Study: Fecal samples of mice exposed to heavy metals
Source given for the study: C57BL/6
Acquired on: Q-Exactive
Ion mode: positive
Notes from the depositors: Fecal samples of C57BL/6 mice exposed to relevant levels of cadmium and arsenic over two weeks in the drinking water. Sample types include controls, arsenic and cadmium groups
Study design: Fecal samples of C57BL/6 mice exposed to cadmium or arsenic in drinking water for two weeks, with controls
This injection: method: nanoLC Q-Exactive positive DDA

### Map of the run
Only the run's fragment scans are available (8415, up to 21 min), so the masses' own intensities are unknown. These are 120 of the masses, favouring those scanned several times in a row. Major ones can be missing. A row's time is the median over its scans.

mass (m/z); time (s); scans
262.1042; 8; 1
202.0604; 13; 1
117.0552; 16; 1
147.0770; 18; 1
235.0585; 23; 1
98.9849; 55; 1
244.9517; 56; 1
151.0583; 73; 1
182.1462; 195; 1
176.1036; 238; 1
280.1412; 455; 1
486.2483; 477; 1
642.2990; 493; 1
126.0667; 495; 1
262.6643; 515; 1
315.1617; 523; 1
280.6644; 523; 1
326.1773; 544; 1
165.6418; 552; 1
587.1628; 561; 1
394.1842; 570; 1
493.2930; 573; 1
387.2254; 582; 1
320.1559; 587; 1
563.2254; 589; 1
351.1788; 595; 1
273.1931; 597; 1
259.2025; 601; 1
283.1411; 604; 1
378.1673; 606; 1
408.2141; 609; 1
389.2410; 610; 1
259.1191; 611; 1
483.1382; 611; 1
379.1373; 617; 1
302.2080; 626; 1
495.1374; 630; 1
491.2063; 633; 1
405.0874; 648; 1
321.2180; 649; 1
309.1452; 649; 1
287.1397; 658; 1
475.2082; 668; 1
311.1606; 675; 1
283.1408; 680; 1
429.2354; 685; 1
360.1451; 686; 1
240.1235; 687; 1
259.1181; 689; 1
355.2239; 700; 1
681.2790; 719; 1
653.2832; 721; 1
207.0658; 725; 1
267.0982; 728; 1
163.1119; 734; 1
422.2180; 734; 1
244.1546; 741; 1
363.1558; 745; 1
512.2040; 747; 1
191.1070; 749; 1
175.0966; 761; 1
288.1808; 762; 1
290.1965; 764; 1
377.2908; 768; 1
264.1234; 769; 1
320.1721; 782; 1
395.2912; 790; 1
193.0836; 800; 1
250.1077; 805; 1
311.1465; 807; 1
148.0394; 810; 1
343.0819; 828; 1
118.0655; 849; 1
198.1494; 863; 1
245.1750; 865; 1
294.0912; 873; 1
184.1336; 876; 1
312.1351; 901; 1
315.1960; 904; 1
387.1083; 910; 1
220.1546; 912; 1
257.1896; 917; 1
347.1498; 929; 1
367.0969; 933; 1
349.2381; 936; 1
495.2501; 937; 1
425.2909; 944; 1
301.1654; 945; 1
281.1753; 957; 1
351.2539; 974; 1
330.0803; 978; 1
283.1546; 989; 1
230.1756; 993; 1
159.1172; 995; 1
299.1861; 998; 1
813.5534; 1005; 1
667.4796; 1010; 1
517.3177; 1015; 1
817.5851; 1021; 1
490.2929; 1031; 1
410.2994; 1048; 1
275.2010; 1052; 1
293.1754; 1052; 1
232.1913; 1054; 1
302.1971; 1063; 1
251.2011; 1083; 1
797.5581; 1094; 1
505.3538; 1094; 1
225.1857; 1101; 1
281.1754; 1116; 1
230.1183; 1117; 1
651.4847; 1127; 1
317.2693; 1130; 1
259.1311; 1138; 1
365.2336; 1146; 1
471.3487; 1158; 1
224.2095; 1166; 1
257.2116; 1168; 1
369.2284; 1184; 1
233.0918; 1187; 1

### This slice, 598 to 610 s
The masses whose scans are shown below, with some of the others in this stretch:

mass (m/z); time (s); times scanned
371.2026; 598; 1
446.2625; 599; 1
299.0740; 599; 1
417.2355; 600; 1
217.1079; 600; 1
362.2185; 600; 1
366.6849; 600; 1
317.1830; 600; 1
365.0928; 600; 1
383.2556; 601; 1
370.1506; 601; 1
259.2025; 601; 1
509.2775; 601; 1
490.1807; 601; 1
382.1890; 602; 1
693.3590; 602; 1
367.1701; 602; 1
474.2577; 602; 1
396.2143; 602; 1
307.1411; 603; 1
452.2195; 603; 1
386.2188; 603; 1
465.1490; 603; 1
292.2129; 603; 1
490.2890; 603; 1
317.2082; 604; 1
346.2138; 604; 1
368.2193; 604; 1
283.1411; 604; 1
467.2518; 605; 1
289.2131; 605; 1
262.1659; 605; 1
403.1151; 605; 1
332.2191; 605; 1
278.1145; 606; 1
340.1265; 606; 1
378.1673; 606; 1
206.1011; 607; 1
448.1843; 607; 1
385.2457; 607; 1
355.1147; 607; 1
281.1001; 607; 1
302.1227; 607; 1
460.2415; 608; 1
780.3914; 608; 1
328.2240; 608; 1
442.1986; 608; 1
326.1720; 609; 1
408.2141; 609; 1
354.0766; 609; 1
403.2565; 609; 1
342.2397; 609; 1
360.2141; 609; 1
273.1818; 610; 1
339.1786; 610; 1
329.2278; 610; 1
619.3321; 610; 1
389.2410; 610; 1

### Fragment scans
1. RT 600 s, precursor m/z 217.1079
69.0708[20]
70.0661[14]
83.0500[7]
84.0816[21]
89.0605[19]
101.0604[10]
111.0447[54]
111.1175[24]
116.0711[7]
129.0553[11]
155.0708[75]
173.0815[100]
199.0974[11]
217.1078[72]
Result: Losses from the precursor: H2O to 199.0974. Small ions: 129.0553 C6H9O3+, 111.1175 C8H15+, 111.0447 C6H7O2+, 101.0604 C5H9O2+, 89.0605 C4H9O2+, 84.0816 C5H10N+, 83.0500 C5H7O+, 70.0661 C4H8N+, 69.0708 C5H9+. Commonly read as 89.0605 (polyethylene glycol unit), 84.0816 (lysine or pipecolate immonium), though other structures fit. No formula scored well. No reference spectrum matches.

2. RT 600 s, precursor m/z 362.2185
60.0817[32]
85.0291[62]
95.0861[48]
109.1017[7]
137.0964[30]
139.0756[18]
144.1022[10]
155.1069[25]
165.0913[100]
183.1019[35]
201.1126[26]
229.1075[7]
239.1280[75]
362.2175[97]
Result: Likely the lipid CAR 10:1;O3 (C17H31NO7, [M+H]+). Estimated probability 0.87.
Annotated peaks: 60.0817 C3H10N+ | 85.0291 C4H5O2+ | 95.0861 C7H11+ | 109.1017 C8H13+ | 137.0964 C9H13O+ | 139.0756 C8H11O2+ | 144.1022 C7H14NO2+ | 155.1069 C9H15O2+ | 165.0913 C10H13O2+ | 183.1019 C10H15O3+ | 201.1126 C10H17O4+ | 229.1075 C11H17O5+ | 362.2175 C17H32NO7+ (precursor)

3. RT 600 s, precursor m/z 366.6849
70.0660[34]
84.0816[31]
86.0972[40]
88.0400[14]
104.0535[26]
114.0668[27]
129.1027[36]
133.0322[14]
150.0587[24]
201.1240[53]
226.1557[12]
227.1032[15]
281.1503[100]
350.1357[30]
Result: Small ions: 129.1027 C6H13N2O+, 114.0668 C4H8N3O+, 88.0400 C3H6NO2+, 86.0972 C5H12N+, 84.0816 C5H10N+, 70.0660 C4H8N+. Commonly read as 86.0972 (leucine or isoleucine immonium), 84.0816 (lysine or pipecolate immonium), 70.0660 (proline immonium), though other structures fit. No formula scored well. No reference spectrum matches.

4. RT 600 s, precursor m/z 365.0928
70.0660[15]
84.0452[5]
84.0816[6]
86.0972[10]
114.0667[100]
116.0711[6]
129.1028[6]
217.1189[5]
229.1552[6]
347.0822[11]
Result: Losses from the precursor: H2O to 347.0822. Small ions: 129.1028 C6H13N2O+, 116.0711 C5H10NO2+, 114.0667 C4H8N3O+, 86.0972 C5H12N+, 84.0816 C5H10N+, 84.0452 C4H6NO+, 70.0660 C4H8N+. Tentative formulas, best first: C15H17N4O5S+ 0.41. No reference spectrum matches.

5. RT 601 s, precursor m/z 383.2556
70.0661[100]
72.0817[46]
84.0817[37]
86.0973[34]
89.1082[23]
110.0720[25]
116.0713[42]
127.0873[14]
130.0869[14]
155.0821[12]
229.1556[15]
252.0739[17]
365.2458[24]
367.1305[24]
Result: Ion C20H35N2O5+, likely [M+H]+ of C20H34N2O5; structure open. Estimated probability 0.90.
Annotated peaks: 70.0661 C4H8N+ | 72.0817 C4H10N+ | 84.0817 C5H10N+ | 86.0973 C5H12N+ | 89.1082 C4H13N2+ | 116.0713 C5H10NO2+ | 127.0873 C6H11N2O+ | 130.0869 C6H12NO2+ | 155.0821 C7H11N2O2+ | 229.1556 C11H21N2O3+ | 365.2458 C20H33N2O4+ loss of H2O

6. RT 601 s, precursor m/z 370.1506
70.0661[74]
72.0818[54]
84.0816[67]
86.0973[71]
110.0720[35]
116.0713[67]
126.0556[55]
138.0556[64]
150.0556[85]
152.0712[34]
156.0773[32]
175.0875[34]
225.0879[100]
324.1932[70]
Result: Small ions: 156.0773 C6H10N3O2+, 152.0712 C8H10NO2+, 138.0556 C7H8NO2+, 126.0556 C6H8NO2+, 116.0713 C5H10NO2+, 110.0720 C5H8N3+, 86.0973 C5H12N+, 84.0816 C5H10N+, 72.0818 C4H10N+, 70.0661 C4H8N+. Commonly read as 110.0720 (histidine immonium), 86.0973 (leucine or isoleucine immonium), 84.0816 (lysine or pipecolate immonium), though other structures fit. No formula scored well. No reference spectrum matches.

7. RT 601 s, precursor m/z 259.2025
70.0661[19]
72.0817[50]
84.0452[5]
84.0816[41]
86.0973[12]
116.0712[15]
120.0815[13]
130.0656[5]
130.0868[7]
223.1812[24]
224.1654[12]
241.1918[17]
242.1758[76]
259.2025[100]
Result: Ion C13H27N2O3+, likely [M+H]+ of C13H26N2O3; structure open. Estimated probability 0.98.
Annotated peaks: 70.0661 C4H8N+ | 72.0817 C4H10N+ | 84.0452 C4H6NO+ | 84.0816 C5H10N+ | 86.0973 C5H12N+ | 116.0712 C5H10NO2+ | 120.0815 C8H10N+ | 130.0656 C9H8N+ | 130.0868 C6H12NO2+ | 223.1812 C13H23N2O+ loss of 2 H2O | 224.1654 C13H22NO2+ loss of H2O + NH3 | 241.1918 C13H25N2O2+ loss of H2O | 242.1758 C13H24NO3+ loss of NH3 | 259.2025 C13H27N2O3+ (precursor)
Ranked candidates for C13H26N2O3 [M+H]+: NCCCCNC(=O)CCCCCCCC(=O)O (in silico) (0.15) | not listed (0.85)

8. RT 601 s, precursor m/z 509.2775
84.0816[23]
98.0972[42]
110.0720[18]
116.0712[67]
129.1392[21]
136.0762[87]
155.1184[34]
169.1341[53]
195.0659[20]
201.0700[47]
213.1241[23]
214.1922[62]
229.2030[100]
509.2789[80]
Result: Small ions: 136.0762 C8H10NO+, 129.1392 C7H17N2+, 116.0712 C5H10NO2+, 110.0720 C5H8N3+, 98.0972 C6H12N+, 84.0816 C5H10N+. Commonly read as 136.0762 (tyrosine immonium), 110.0720 (histidine immonium), 84.0816 (lysine or pipecolate immonium), though other structures fit. Tentative formulas, best first: C28H37N4O5+ 0.13. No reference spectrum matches.

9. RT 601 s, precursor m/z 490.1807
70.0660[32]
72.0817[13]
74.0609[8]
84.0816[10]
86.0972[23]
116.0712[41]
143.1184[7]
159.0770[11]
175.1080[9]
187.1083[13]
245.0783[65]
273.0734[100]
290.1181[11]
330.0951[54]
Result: Small ions: 159.0770 C6H11N2O3+, 143.1184 C7H15N2O+, 116.0712 C5H10NO2+, 86.0972 C5H12N+, 84.0816 C5H10N+, 74.0609 C3H8NO+, 72.0817 C4H10N+, 70.0660 C4H8N+. Commonly read as 86.0972 (leucine or isoleucine immonium), 70.0660 (proline immonium), though other structures fit. No formula scored well. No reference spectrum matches.

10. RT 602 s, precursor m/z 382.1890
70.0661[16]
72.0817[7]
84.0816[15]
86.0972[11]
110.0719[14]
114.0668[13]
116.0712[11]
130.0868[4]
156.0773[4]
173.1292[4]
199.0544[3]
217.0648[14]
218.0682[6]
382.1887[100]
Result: Small ions: 156.0773 C6H10N3O2+, 130.0868 C6H12NO2+, 116.0712 C5H10NO2+, 114.0668 C4H8N3O+, 110.0719 C5H8N3+, 86.0972 C5H12N+, 84.0816 C5H10N+, 72.0817 C4H10N+, 70.0661 C4H8N+. Commonly read as 110.0719 (histidine immonium), 86.0972 (leucine or isoleucine immonium), 84.0816 (lysine or pipecolate immonium), though other structures fit. Tentative formulas, best first: C20H24N5O3+ 0.36. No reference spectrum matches.

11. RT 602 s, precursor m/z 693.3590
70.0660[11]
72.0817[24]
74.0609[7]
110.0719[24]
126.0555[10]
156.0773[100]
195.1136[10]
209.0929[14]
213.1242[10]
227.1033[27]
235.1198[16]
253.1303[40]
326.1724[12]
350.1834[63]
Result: Best ion formula, uncertain: C31H49N8O10+. Estimated probability 0.82.
Annotated peaks: 70.0660 C4H8N+ | 72.0817 C4H10N+ | 74.0609 C3H8NO+ | 110.0719 C5H8N3+ | 126.0555 C6H8NO2+ | 156.0773 C6H10N3O2+ | 195.1136 C10H15N2O2+ | 209.0929 C10H13N2O3+ | 213.1242 C10H17N2O3+ | 227.1033 C10H15N2O4+ | 326.1724 C15H24N3O5+

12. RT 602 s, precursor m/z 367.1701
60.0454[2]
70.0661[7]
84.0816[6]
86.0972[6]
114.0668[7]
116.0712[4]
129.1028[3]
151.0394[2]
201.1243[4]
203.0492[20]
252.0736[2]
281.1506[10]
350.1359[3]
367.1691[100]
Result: Small ions: 129.1028 C6H13N2O+, 116.0712 C5H10NO2+, 114.0668 C4H8N3O+, 86.0972 C5H12N+, 84.0816 C5H10N+, 70.0661 C4H8N+, 60.0454 C2H6NO+. Commonly read as 86.0972 (leucine or isoleucine immonium), 84.0816 (lysine or pipecolate immonium), 70.0661 (proline immonium), though other structures fit. No formula scored well. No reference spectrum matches.

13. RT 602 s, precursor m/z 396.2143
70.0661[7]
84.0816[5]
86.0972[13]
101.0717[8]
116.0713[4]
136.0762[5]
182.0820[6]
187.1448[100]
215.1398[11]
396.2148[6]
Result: Ion C19H30N3O6+, likely [M+H]+ of C19H29N3O6; structure open. Estimated probability 0.99. Likely class: Polypeptides.
Annotated peaks: 70.0661 C4H8N+ | 84.0816 C5H10N+ | 86.0972 C5H12N+ | 101.0717 C4H9N2O+ | 116.0713 C5H10NO2+ | 136.0762 C8H10NO+ | 182.0820 C9H12NO3+ | 187.1448 C9H19N2O2+ | 215.1398 C10H19N2O3+ | 396.2148 C19H30N3O6+ (precursor)
Ranked candidates for C19H29N3O6 [M+H]+: Thr-Leu-Tyr, CC(C)CC(NC(=O)C(N)C(C)O)C(=O)NC(Cc1ccc(O)cc1)C(=O)O (0.27) | Thr-Ile-Tyr, CCC(C)C(NC(=O)C(N)C(C)O)C(=O)NC(Cc1ccc(O)cc1)C(=O)O (0.11) | not listed (0.62)

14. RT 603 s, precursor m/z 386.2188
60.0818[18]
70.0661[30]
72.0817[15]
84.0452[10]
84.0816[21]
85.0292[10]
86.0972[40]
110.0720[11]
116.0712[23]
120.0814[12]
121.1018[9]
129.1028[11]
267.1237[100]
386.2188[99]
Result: Best ion formula, uncertain: C19H32NO7+. Estimated probability 0.57.
Annotated peaks: 60.0818 C3H10N+ | 70.0661 C4H8N+ | 72.0817 C4H10N+ | 84.0452 C4H6NO+ | 84.0816 C5H10N+ | 85.0292 C4H5O2+ | 86.0972 C5H12N+ | 116.0712 C5H10NO2+ | 120.0814 C8H10N+ | 121.1018 C9H13+ | 267.1237 C14H19O5+ | 386.2188 C19H32NO7+ (precursor)

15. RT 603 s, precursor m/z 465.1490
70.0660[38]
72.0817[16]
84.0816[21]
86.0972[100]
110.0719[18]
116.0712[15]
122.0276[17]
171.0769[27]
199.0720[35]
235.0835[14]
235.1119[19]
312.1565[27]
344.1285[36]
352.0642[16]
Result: Best ion formula, uncertain: C17H29N4O7S2+. Estimated probability 0.67.
Annotated peaks: 70.0660 C4H8N+ | 72.0817 C4H10N+ | 84.0816 C5H10N+ | 86.0972 C5H12N+ | 110.0719 C5H8N3+ | 116.0712 C5H10NO2+ | 122.0276 C3H8NO2S+ | 171.0769 C7H11N2O3+ | 199.0720 C8H11N2O4+ | 235.1119 C9H19N2O3S+ | 312.1565 C14H22N3O5+ | 344.1285 C14H22N3O5S+ | 352.0642 C11H18N3O6S2+

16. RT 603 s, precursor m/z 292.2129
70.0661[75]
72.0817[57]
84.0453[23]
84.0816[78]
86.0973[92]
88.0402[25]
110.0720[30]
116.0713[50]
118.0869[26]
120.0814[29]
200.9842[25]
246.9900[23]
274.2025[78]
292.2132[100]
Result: Ion C14H30NO5+, likely [M+H]+ of C14H29NO5; structure open. Estimated probability 0.80.
Annotated peaks: 70.0661 C4H8N+ | 72.0817 C4H10N+ | 84.0453 C4H6NO+ | 84.0816 C5H10N+ | 86.0973 C5H12N+ | 88.0402 C3H6NO2+ | 116.0713 C5H10NO2+ | 118.0869 C5H12NO2+ | 120.0814 C8H10N+ | 274.2025 C14H28NO4+ loss of H2O | 292.2132 C14H30NO5+ (precursor)

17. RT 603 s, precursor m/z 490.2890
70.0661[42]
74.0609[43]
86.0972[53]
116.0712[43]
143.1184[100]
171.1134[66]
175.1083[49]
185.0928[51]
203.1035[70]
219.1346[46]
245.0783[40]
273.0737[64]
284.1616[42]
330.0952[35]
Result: Ion C21H40N5O8+, likely [M+H]+ of C21H39N5O8; structure open. Estimated probability 0.99. Likely class: Carboxylic acids and derivatives.
Annotated peaks: 70.0661 C4H8N+ | 74.0609 C3H8NO+ | 86.0972 C5H12N+ | 116.0712 C5H10NO2+ | 143.1184 C7H15N2O+ | 171.1134 C8H15N2O2+ | 175.1083 C7H15N2O3+ | 185.0928 C8H13N2O3+ | 203.1035 C8H15N2O4+ | 219.1346 C9H19N2O4+ | 245.0783 C9H13N2O6+ | 273.0737 C10H13N2O7+ | 284.1616 C13H22N3O4+

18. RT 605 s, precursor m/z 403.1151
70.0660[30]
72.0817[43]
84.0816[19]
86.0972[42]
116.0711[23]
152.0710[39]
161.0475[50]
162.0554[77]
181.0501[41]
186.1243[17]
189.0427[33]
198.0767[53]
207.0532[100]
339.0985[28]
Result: Tentative formulas, best first: C19H19N2O8+ 0.66. Top candidate: [M+H]+ of C19H18N2O8. If C19H19N2O8+: fragment formulas: 339.0985 C18H15N2O5+, 198.0767 C9H12NO4+, 181.0501 C9H9O4+, 162.0554 C9H8NO2+, 152.0710 C8H10NO2+, 116.0711 C5H10NO2+, 86.0972 C5H12N+, 84.0816 C5H10N+, 72.0817 C4H10N+, 70.0660 C4H8N+. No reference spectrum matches.

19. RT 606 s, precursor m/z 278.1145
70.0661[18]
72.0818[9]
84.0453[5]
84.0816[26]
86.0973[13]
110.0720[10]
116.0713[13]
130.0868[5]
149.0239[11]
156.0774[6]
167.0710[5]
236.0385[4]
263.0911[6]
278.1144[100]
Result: Ion C13H16N3O4+, likely [M+H]+ of C13H15N3O4; structure open. Estimated probability 0.86.
Annotated peaks: 70.0661 C4H8N+ | 72.0818 C4H10N+ | 84.0453 C4H6NO+ | 84.0816 C5H10N+ | 86.0973 C5H12N+ | 110.0720 C5H8N3+ | 116.0713 C5H10NO2+ | 130.0868 C6H12NO2+ | 149.0239 C8H5O3+ | 156.0774 C6H10N3O2+ | 167.0710 C9H11O3+ | 263.0911 C12H13N3O4+• | 278.1144 C13H16N3O4+ (precursor)

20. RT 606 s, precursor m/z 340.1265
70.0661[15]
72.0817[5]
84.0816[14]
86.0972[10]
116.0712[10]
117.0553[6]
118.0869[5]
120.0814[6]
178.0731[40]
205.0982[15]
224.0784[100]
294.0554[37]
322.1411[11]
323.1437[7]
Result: Ion C13H18N5O6+, likely [M+H]+ of C13H17N5O6; structure open. Estimated probability 0.94. Likely class: Purine nucleosides.
Annotated peaks: 70.0661 C4H8N+ | 72.0817 C4H10N+ | 84.0816 C5H10N+ | 86.0972 C5H12N+ | 116.0712 C5H10NO2+ | 117.0553 C5H9O3+ | 118.0869 C5H12NO2+ | 120.0814 C8H10N+ | 178.0731 C7H8N5O+ | 205.0982 C11H13N2O2+ | 224.0784 C8H10N5O3+
Ranked candidates for C13H17N5O6 [M+H]+: CC(Nc1nc2c(ncn2C2CC(O)C(CO)O2)c(=O)[nH]1)C(=O)O (0.34) | not listed (0.66)

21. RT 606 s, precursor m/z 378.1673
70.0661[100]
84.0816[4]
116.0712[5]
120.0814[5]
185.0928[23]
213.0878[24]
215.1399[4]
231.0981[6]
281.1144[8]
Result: [M+H]+ of C18H23N3O6; a weak lead is Pro-Asp-Phe, O=C(O)CC(NC(=O)C1CCCN1)C(=O)NC(Cc1ccccc1)C(=O)O or something close to it. Estimated probability 0.53.
Annotated peaks: 70.0661 C4H8N+ | 84.0816 C5H10N+ | 116.0712 C5H10NO2+ | 120.0814 C8H10N+ | 185.0928 C8H13N2O3+ | 213.0878 C9H13N2O4+ | 215.1399 C10H19N2O3+ | 231.0981 C9H15N2O5+ | 281.1144 C13H17N2O5+ loss of C5H7NO
Ranked candidates for C18H23N3O6 [M+H]+: Pro-Asp-Phe, O=C(O)CC(NC(=O)C1CCCN1)C(=O)NC(Cc1ccccc1)C(=O)O (0.43) | not listed (0.57)

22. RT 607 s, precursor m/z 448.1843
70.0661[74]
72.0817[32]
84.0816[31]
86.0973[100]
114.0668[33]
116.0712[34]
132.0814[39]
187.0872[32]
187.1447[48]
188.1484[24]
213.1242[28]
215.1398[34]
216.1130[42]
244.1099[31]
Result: Small ions: 132.0814 C9H10N+, 116.0712 C5H10NO2+, 114.0668 C4H8N3O+, 86.0973 C5H12N+, 84.0816 C5H10N+, 72.0817 C4H10N+, 70.0661 C4H8N+. Commonly read as 86.0973 (leucine or isoleucine immonium), 84.0816 (lysine or pipecolate immonium), 70.0661 (proline immonium), though other structures fit. No formula scored well. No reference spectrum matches.

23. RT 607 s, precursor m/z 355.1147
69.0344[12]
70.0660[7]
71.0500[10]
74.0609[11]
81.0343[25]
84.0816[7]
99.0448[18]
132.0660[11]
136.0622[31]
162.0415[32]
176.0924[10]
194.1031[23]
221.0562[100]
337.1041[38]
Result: Losses from the precursor: H2O to 337.1041. Small ions: 136.0622 C5H6N5+, 132.0660 C5H10NO3+, 99.0448 C5H7O2+, 84.0816 C5H10N+, 81.0343 C5H5O+, 74.0609 C3H8NO+, 71.0500 C4H7O+, 70.0660 C4H8N+, 69.0344 C4H5O+. Commonly read as 136.0622 (protonated adenine), though other structures fit. No formula scored well. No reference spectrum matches.

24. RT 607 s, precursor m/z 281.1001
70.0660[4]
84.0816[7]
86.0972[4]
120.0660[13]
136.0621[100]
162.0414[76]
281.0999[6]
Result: Tentatively 3-hydroxy-2-(7H-purin-6-ylcarbamoylamino)butanoic acid, CC(O)C(NC(=O)Nc1ncnc2nc[nH]c12)C(=O)O (C10H12N6O4, [M+H]+). Estimated probability 0.66.
Annotated peaks: 70.0660 C4H8N+ | 84.0816 C5H10N+ | 120.0660 C4H10NO3+ | 162.0414 C6H4N5O+ | 281.0999 C10H13N6O4+ (precursor)
Ranked candidates for C10H12N6O4 [M+H]+: 3-hydroxy-2-(7H-purin-6-ylcarbamoylamino)butanoic acid, CC(O)C(NC(=O)Nc1ncnc2nc[nH]c12)C(=O)O (0.66) | not listed (0.34)

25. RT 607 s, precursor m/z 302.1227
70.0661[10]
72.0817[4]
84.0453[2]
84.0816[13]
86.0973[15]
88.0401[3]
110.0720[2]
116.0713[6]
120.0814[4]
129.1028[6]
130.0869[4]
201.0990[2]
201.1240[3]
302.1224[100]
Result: Small ions: 130.0869 C6H12NO2+, 129.1028 C6H13N2O+, 120.0814 C8H10N+, 116.0713 C5H10NO2+, 110.0720 C5H8N3+, 88.0401 C3H6NO2+, 86.0973 C5H12N+, 84.0816 C5H10N+, 84.0453 C4H6NO+, 72.0817 C4H10N+, 70.0661 C4H8N+. Commonly read as 120.0814 (phenylalanine immonium), 110.0720 (histidine immonium), 86.0973 (leucine or isoleucine immonium), though other structures fit. No formula scored well. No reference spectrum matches.

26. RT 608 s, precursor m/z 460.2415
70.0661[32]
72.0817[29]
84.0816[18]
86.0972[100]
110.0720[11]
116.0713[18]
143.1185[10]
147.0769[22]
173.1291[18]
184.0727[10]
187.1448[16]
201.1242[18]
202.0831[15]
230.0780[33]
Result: Ion C19H34N5O8+, likely [M+H]+ of C19H33N5O8; structure open. Estimated probability 0.95.
Annotated peaks: 70.0661 C4H8N+ | 72.0817 C4H10N+ | 84.0816 C5H10N+ | 86.0972 C5H12N+ | 110.0720 C5H8N3+ | 116.0713 C5H10NO2+ | 143.1185 C7H15N2O+ | 147.0769 C5H11N2O3+ | 173.1291 C8H17N2O2+ | 187.1448 C9H19N2O2+ | 201.1242 C9H17N2O3+ | 202.0831 C7H12N3O4+ | 230.0780 C8H12N3O5+

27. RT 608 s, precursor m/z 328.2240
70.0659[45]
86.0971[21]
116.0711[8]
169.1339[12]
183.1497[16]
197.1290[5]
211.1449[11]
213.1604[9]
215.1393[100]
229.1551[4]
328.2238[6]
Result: Ion C16H30N3O4+, likely [M+H]+ of C16H29N3O4; structure open. Estimated probability 0.99.
Annotated peaks: 70.0659 C4H8N+ | 86.0971 C5H12N+ | 116.0711 C5H10NO2+ | 169.1339 C9H17N2O+ | 183.1497 C10H19N2O+ | 197.1290 C10H17N2O2+ | 211.1449 C11H19N2O2+ | 213.1604 C11H21N2O2+ | 215.1393 C10H19N2O3+ | 229.1551 C11H21N2O3+ loss of C5H9NO | 328.2238 C16H30N3O4+ (precursor)
Ranked candidates for C16H29N3O4 [M+H]+: Ile-Pro-Val, CCC(C)C(N)C(=O)N1CCCC1C(=O)NC(C(=O)O)C(C)C (0.28) | Leu-Pro-Val, CC(C)CC(N)C(=O)N1CCCC1C(=O)NC(C(=O)O)C(C)C (0.10) | CCC(C)C(NC(=O)C1CCCN1C(=O)C(N)C(C)C)C(=O)O (0.03) | not listed (0.59)

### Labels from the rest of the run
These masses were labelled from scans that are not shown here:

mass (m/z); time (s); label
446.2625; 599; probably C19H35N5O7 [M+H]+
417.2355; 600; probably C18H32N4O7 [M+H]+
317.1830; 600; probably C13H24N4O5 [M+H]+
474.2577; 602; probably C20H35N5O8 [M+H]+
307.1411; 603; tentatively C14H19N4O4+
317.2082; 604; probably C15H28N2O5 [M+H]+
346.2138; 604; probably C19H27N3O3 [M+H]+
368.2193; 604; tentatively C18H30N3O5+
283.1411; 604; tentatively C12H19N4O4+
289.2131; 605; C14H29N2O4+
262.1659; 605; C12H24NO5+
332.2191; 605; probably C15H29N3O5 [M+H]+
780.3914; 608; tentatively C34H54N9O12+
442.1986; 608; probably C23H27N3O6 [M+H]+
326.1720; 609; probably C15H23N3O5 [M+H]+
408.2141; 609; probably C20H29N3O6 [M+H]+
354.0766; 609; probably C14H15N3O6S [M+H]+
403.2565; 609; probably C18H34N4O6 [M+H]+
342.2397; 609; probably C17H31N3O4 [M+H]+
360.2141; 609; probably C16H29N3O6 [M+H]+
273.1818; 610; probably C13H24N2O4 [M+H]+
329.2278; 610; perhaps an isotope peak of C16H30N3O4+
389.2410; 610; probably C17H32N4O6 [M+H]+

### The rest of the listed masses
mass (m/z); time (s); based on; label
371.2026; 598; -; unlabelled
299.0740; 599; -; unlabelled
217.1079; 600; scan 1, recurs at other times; unlabelled (perhaps background, or a peak's tail)
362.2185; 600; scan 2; likely CAR 10:1;O3, C17H31NO7 [M+H]+
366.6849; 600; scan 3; unlabelled
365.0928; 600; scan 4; unlabelled
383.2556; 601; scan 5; probably C20H34N2O5 [M+H]+
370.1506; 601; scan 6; unlabelled
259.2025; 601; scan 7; probably C13H26N2O3 [M+H]+
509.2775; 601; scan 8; unlabelled
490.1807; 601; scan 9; unlabelled
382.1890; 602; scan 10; unlabelled
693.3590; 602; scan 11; tentatively C31H49N8O10+
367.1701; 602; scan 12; unlabelled
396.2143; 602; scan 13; probably C19H29N3O6 [M+H]+
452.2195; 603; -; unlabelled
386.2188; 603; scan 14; tentatively C19H32NO7+
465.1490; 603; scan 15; tentatively C17H29N4O7S2+
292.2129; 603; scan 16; probably C14H29NO5 [M+H]+
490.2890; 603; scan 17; probably C21H39N5O8 [M+H]+
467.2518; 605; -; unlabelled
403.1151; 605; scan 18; unlabelled
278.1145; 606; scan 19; probably C13H15N3O4 [M+H]+
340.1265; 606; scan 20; probably C13H17N5O6 [M+H]+
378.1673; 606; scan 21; tentatively Pro-Asp-Phe or an isomer, C18H23N3O6 [M+H]+
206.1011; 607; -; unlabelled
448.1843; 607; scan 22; unlabelled
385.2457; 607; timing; probably [M+H-H2O]+ of the molecule that gives 403.2565 (C18H34N4O6)
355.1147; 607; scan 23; unlabelled
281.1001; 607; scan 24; tentatively 3-hydroxy-2-(7H-purin-6-ylcarbamoylamino)butanoic acid, C10H12N6O4 [M+H]+
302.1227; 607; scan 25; unlabelled
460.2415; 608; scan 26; probably C19H33N5O8 [M+H]+
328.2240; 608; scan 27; probably C16H29N3O4 [M+H]+
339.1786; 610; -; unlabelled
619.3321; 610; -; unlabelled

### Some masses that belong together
- At 609 s, 2 masses probably come from one molecule, C18H34N4O6: 403.2565 [M+H]+ and 385.2457 [M+H-H2O]+.